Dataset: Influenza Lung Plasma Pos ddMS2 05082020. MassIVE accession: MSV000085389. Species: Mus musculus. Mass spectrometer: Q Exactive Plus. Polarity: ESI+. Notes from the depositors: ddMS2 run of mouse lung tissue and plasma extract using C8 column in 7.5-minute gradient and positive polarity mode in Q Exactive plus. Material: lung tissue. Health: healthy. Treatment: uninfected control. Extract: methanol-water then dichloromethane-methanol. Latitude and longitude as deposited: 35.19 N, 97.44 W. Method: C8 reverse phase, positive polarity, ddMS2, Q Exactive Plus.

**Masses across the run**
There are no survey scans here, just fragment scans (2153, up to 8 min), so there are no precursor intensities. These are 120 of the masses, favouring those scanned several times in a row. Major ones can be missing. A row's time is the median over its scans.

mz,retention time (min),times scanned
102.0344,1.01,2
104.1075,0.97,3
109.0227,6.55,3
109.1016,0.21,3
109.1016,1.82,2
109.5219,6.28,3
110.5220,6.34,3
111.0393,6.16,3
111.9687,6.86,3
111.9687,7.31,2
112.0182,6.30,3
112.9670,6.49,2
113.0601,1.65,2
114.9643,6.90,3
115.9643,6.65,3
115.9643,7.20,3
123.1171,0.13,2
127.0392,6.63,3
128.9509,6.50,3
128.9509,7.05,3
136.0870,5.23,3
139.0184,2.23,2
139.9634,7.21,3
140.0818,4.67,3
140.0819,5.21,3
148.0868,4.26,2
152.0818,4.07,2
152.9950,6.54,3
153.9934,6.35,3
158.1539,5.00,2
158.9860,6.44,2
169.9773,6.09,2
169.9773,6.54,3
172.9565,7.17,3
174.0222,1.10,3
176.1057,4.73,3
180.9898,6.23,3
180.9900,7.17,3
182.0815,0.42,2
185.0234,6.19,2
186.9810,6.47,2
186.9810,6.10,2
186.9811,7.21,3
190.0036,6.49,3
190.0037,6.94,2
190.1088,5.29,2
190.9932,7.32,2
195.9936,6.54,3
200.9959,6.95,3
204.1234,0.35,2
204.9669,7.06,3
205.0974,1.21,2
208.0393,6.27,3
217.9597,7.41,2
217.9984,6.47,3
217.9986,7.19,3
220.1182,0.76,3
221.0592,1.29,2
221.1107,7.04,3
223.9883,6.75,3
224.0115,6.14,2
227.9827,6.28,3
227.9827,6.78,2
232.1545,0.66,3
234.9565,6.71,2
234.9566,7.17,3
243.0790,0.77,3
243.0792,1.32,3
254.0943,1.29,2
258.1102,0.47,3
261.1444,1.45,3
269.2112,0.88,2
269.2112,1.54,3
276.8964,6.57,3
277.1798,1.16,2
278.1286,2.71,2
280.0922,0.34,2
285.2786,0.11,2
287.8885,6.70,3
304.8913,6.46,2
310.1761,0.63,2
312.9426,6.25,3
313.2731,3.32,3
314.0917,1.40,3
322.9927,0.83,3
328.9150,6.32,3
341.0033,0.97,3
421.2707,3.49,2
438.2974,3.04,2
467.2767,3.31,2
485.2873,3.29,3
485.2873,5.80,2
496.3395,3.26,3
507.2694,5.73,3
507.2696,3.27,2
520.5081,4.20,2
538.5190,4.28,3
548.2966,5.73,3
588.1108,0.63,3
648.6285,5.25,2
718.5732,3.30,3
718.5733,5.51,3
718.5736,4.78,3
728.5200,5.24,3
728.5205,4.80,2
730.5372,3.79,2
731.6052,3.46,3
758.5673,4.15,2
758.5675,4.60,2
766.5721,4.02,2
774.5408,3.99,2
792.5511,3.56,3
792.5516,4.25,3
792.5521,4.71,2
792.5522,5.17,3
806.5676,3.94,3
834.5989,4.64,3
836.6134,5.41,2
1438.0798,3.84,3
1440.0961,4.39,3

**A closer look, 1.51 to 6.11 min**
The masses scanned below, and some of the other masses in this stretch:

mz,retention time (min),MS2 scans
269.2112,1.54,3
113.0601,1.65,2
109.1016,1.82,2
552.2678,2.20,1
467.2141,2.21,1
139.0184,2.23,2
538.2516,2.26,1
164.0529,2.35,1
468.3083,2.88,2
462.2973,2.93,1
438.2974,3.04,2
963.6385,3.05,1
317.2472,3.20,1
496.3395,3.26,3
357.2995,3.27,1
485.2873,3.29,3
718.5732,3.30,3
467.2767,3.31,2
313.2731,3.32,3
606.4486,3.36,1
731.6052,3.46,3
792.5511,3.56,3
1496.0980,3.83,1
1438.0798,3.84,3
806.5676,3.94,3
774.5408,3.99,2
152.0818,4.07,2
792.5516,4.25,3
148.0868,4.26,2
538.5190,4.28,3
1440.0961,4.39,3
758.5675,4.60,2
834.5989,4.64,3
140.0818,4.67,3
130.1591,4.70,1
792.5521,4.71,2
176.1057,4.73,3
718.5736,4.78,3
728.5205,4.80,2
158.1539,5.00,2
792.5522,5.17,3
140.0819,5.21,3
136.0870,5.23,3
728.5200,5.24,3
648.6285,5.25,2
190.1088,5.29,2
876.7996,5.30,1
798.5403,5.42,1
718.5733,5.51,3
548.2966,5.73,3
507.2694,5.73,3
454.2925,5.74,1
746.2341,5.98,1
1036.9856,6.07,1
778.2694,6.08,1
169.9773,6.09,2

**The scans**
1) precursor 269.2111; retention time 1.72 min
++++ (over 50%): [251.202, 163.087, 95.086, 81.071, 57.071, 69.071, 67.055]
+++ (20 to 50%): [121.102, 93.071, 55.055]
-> Composition C16H29O3+; not identified further. (p = 0.97).
Assigned peaks: 55.055 C4H7+; 57.071 C4H9+; 67.055 C5H7+; 69.071 C5H9+; 81.071 C6H9+ (loss of C10H20O3); 93.071 C7H9+ (loss of C9H20O3); 95.086 C7H11+ (loss of C9H18O3); 121.102 C9H13+ (loss of C7H16O3); 251.202 C16H27O2+ (loss of H2O)

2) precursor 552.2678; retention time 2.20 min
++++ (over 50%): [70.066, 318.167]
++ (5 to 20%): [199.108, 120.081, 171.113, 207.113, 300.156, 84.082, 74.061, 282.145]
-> Likely formula C25H37N5O9 ([M+H]+, ion C25H38N5O9+). (p = 0.96). Likely class: Polypeptides.
Ranked candidates for C25H37N5O9 [M+H]+: CC(O)C(NC(=O)C(NC(=O)C1CCCN1C(=O)C(Cc1ccccc1)NC(=O)C(N)CO)C(C)O)C(=O)O (in silico) 0.19; something else 0.81
Assigned peaks: 70.066 C4H8N+; 74.061 C3H8NO+; 84.082 C5H10N+; 120.081 C8H10N+; 171.113 C8H15N2O2+; 199.108 C9H15N2O3+; 207.113 C11H15N2O2+; 282.145 C13H20N3O4+; 300.156 C13H22N3O5+; 318.167 C13H24N3O6+

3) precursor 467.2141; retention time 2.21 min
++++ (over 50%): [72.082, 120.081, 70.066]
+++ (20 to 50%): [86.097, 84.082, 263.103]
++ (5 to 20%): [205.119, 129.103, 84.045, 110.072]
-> Likely formula C21H30N4O8 ([M+H]+, ion C21H31N4O8+). (p = 0.90).
Ranked candidates for C21H30N4O8 [M+H]+: CC(C)C(NC(=O)C(CC(=O)O)NC(=O)C(N)Cc1ccccc1)C(=O)NC(CO)C(=O)O (in silico) 0.19; something else 0.81
Assigned peaks: 70.066 C4H8N+; 72.082 C4H10N+; 84.045 C4H6NO+; 84.082 C5H10N+; 86.097 C5H12N+; 110.072 C5H8N3+; 120.081 C8H10N+; 129.103 C6H13N2O+; 205.119 C8H17N2O4+; 263.103 C13H15N2O4+

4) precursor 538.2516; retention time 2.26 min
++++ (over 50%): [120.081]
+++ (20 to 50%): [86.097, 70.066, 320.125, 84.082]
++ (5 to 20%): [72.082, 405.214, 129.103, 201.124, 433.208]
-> Likely formula C24H35N5O9 ([M+H]+, ion C24H36N5O9+). (p = 0.96).
Assigned peaks: 70.066 C4H8N+; 72.082 C4H10N+; 84.082 C5H10N+; 86.097 C5H12N+; 120.081 C8H10N+; 129.103 C6H13N2O+; 201.124 C9H17N2O3+; 320.125 C15H18N3O5+

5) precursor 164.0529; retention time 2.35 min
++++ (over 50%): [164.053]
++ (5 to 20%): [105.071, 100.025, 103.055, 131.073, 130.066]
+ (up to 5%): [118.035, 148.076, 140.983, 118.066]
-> Likely formula C9H9NS ([M+H]+, ion C9H10NS+). (p = 0.93).
Ranked candidates for C9H9NS [M+H]+: Phenethyl isothiocyanate, S=C=NCCc1ccccc1 0.47; CC(N=C=S)c1ccccc1 0.05; 7-methyl-1,3-dihydroindole-2-thione, Cc1cccc2c1NC(=S)C2 0.05; something else 0.43
Assigned peaks: 103.055 C8H7+ (loss of CH3NS); 105.071 C8H9+ (loss of CHNS); 118.066 C8H8N+ (loss of CH2S); 130.066 C9H8N+ (loss of H2S); 131.073 C9H9N+•; 164.053 C9H10NS+ precursor

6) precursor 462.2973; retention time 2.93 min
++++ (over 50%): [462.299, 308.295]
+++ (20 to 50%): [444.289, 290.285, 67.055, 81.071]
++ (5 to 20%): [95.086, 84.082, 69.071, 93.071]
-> Composition C23H45NO6P+; not identified further. (p = 0.96).
Assigned peaks: 67.055 C5H7+; 69.071 C5H9+; 81.071 C6H9+; 84.082 C5H10N+; 93.071 C7H9+; 95.086 C7H11+; 290.285 C20H36N+ (loss of C3H9O6P); 308.295 C20H38NO+ (loss of C3H7O5P); 444.289 C23H43NO5P+ (loss of H2O); 462.299 C23H45NO6P+ precursor

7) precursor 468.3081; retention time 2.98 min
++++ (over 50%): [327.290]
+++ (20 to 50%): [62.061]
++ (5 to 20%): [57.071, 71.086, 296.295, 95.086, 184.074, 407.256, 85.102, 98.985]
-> Composition C22H47NO7P+; not identified further. (p = 1.00).
Assigned peaks: 57.071 C4H9+; 62.061 C2H8NO+; 71.086 C5H11+; 85.102 C6H13+; 95.086 C7H11+; 98.985 H4O4P+; 184.074 C5H15NO4P+; 296.295 C19H38NO+ (loss of C3H9O6P); 327.290 C20H39O3+ (loss of C2H8NO4P); 407.256 C20H40O6P+ (loss of C2H7NO)

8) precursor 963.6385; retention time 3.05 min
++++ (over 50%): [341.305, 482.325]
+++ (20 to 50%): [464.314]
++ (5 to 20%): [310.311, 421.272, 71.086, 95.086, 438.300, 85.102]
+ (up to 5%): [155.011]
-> Composition C46H97N2O14P2+; not identified further. (p = 0.96).
Assigned peaks: 71.086 C5H11+; 85.102 C6H13+; 95.086 C7H11+; 155.011 C3H8O5P+; 310.311 C20H40NO+; 341.305 C21H41O3+; 438.300 C21H45NO6P+; 464.314 C23H47NO6P+

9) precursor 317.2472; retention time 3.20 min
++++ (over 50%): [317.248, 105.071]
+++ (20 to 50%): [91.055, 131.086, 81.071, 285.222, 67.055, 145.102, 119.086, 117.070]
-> Composition C21H33O2+; not identified further. (p = 1.00).
Assigned peaks: 67.055 C5H7+; 81.071 C6H9+; 91.055 C7H7+; 105.071 C8H9+; 117.070 C9H9+; 119.086 C9H11+ (loss of C12H22O2); 131.086 C10H11+ (loss of C11H22O2); 145.102 C11H13+ (loss of C10H20O2); 285.222 C20H29O+ (loss of CH4O); 317.248 C21H33O2+ precursor

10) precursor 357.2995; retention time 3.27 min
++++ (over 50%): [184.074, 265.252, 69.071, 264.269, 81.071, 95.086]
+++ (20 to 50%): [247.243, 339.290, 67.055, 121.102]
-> Formula only (level 4): C21H40O4, [M+H]+.
Assigned peaks: 67.055 C5H7+; 69.071 C5H9+; 81.071 C6H9+; 95.086 C7H11+; 121.102 C9H13+; 247.243 C18H31+; 339.290 C21H39O3+ (loss of H2O)

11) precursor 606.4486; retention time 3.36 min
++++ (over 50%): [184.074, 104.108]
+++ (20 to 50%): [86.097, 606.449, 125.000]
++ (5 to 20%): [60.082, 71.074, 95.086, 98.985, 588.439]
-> Fragments are those of a lysophosphatidylcholine. Mass fits LPC 24:1, C32H64NO7P, as [M+H]+. Double-bond position and branching are not determined.
Assigned peaks: 60.082 C3H10N+; 86.097 C5H12N+; 95.086 C7H11+; 98.985 H4O4P+; 104.108 C5H14NO+; 125.000 C2H6O4P+; 184.074 C5H15NO4P+; 588.439 C32H63NO6P+ (loss of H2O); 606.449 C32H65NO7P+ precursor

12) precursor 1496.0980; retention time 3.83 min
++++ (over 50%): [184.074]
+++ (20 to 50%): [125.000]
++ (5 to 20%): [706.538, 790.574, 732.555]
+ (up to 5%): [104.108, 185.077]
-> Likely the lipid PC 32:1;O (C40H78NO9P, [2M+H]+). Another ion of the same compound would help confirm this. (p = 0.72).
Assigned peaks: 125.000 C2H6O4P+; 184.074 C5H15NO4P+

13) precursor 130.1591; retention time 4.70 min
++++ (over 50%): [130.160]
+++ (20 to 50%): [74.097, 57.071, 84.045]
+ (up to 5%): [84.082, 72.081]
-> Composition C8H20N+; not identified further. (p = 1.00).
Assigned peaks: 57.071 C4H9+ (loss of C4H11N); 74.097 C4H12N+ (loss of C4H8); 130.160 C8H20N+ precursor

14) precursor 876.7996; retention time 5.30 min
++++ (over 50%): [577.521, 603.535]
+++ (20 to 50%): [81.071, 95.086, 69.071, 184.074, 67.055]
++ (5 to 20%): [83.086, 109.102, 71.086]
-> Composition C55H106NO6+; not identified further. (p = 1.00).
Assigned peaks: 67.055 C5H7+; 69.071 C5H9+; 71.086 C5H11+; 81.071 C6H9+; 83.086 C6H11+; 95.086 C7H11+; 109.102 C8H13+; 577.521 C37H69O4+; 603.535 C39H71O4+

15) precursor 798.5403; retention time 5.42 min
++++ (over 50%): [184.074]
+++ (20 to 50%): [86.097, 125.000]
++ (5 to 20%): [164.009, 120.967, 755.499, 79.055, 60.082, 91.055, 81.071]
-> Composition C45H78NNaO7P+; not identified further. Another ion of the same compound would help confirm this. (p = 0.96).
Assigned peaks: 60.082 C3H10N+; 79.055 C6H7+; 81.071 C6H9+; 86.097 C5H12N+; 91.055 C7H7+; 164.009 C2H8NNaO4P+; 755.499 C43H73NaO7P+ (loss of C2H5N)

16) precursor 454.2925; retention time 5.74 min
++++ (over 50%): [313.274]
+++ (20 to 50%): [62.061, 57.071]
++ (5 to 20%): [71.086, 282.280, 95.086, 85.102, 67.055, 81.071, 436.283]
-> Composition C21H45NO7P+; not identified further. (p = 1.00).
Assigned peaks: 57.071 C4H9+; 62.061 C2H8NO+; 67.055 C5H7+; 71.086 C5H11+; 81.071 C6H9+; 85.102 C6H13+; 95.086 C7H11+; 282.280 C18H36NO+ (loss of C3H9O6P); 313.274 C19H37O3+ (loss of C2H8NO4P); 436.283 C21H43NO6P+ (loss of H2O)

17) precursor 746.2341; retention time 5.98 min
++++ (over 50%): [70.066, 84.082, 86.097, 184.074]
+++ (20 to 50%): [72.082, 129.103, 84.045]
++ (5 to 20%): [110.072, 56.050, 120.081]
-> By mass alone: 120.081 C8H10N+, 86.097 C5H12N+, 84.082 C5H10N+, 84.045 C4H6NO+, 72.082 C4H10N+, 70.066 C4H8N+, 56.050 C3H6N+. No confident formula. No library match.

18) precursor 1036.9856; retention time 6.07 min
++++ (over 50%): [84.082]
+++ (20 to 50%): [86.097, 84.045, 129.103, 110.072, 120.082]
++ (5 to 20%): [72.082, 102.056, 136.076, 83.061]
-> By mass alone: 120.082 C8H10N+, 102.056 C4H8NO2+, 86.097 C5H12N+, 84.082 C5H10N+, 84.045 C4H6NO+, 83.061 C4H7N2+, 72.082 C4H10N+. No confident formula. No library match.

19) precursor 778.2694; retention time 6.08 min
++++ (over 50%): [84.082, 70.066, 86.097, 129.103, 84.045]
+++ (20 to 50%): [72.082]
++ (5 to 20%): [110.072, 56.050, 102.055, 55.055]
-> By mass alone: 110.072 C5H8N3+, 102.055 C4H8NO2+, 86.097 C5H12N+, 84.082 C5H10N+, 84.045 C4H6NO+, 72.082 C4H10N+, 70.066 C4H8N+, 56.050 C3H6N+, 55.055 C4H7+. No confident formula. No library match.

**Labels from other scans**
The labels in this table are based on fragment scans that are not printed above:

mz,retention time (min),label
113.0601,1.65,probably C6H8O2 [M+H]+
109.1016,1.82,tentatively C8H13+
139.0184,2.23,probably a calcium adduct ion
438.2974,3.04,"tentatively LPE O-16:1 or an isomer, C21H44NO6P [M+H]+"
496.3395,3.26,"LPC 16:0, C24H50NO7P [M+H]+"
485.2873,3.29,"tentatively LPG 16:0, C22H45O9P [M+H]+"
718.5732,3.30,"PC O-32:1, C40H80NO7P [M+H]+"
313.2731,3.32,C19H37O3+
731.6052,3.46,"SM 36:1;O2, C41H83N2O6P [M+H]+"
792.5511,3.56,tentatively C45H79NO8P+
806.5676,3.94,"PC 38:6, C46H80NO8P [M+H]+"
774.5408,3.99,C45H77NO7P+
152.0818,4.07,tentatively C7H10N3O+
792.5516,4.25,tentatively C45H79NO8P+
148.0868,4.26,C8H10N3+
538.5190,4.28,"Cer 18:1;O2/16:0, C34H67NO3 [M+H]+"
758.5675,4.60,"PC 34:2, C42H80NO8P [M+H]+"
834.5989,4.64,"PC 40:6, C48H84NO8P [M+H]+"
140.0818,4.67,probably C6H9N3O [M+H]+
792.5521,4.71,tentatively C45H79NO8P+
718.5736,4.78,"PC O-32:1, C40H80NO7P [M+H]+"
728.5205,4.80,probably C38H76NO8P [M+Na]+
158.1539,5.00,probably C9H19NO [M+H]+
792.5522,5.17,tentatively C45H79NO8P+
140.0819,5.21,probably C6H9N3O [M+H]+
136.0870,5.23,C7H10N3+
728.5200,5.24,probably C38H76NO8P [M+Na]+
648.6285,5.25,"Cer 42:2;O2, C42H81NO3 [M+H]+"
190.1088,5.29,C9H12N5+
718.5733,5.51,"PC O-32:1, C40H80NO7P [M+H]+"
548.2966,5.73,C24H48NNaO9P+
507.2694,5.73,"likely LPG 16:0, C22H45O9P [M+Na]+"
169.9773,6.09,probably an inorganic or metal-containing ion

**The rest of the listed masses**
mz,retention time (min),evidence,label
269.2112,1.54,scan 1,C16H29O3+
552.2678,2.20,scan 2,probably C25H37N5O9 [M+H]+
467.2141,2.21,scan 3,probably C21H30N4O8 [M+H]+
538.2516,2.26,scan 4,probably C24H35N5O9 [M+H]+
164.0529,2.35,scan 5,probably C9H9NS [M+H]+
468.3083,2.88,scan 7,C22H47NO7P+
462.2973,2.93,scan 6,C23H45NO6P+
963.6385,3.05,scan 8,C46H97N2O14P2+
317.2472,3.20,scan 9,C21H33O2+
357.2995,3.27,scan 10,probably C21H40O4 [M+H]+
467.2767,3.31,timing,probably [M+H-H2O]+ of the molecule that gives 485.2873 (tentatively LPG 16:0)
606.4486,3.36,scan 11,"LPC 24:1, C32H64NO7P [M+H]+"
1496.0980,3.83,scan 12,"likely PC 32:1;O, C40H78NO9P [2M+H]+"
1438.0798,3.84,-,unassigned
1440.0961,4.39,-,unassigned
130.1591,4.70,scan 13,C8H20N+
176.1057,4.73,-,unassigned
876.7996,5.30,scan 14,C55H106NO6+
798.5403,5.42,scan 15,probably C45H78NNaO7P+
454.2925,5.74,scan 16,C21H45NO7P+
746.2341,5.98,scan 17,unassigned
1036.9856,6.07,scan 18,unassigned
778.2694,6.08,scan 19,unassigned

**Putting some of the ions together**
- At 3.29 min, 2 masses probably come from one molecule, tentatively LPG 16:0 (C22H45O9P): 485.2873 [M+H]+ and 467.2767 [M+H-H2O]+.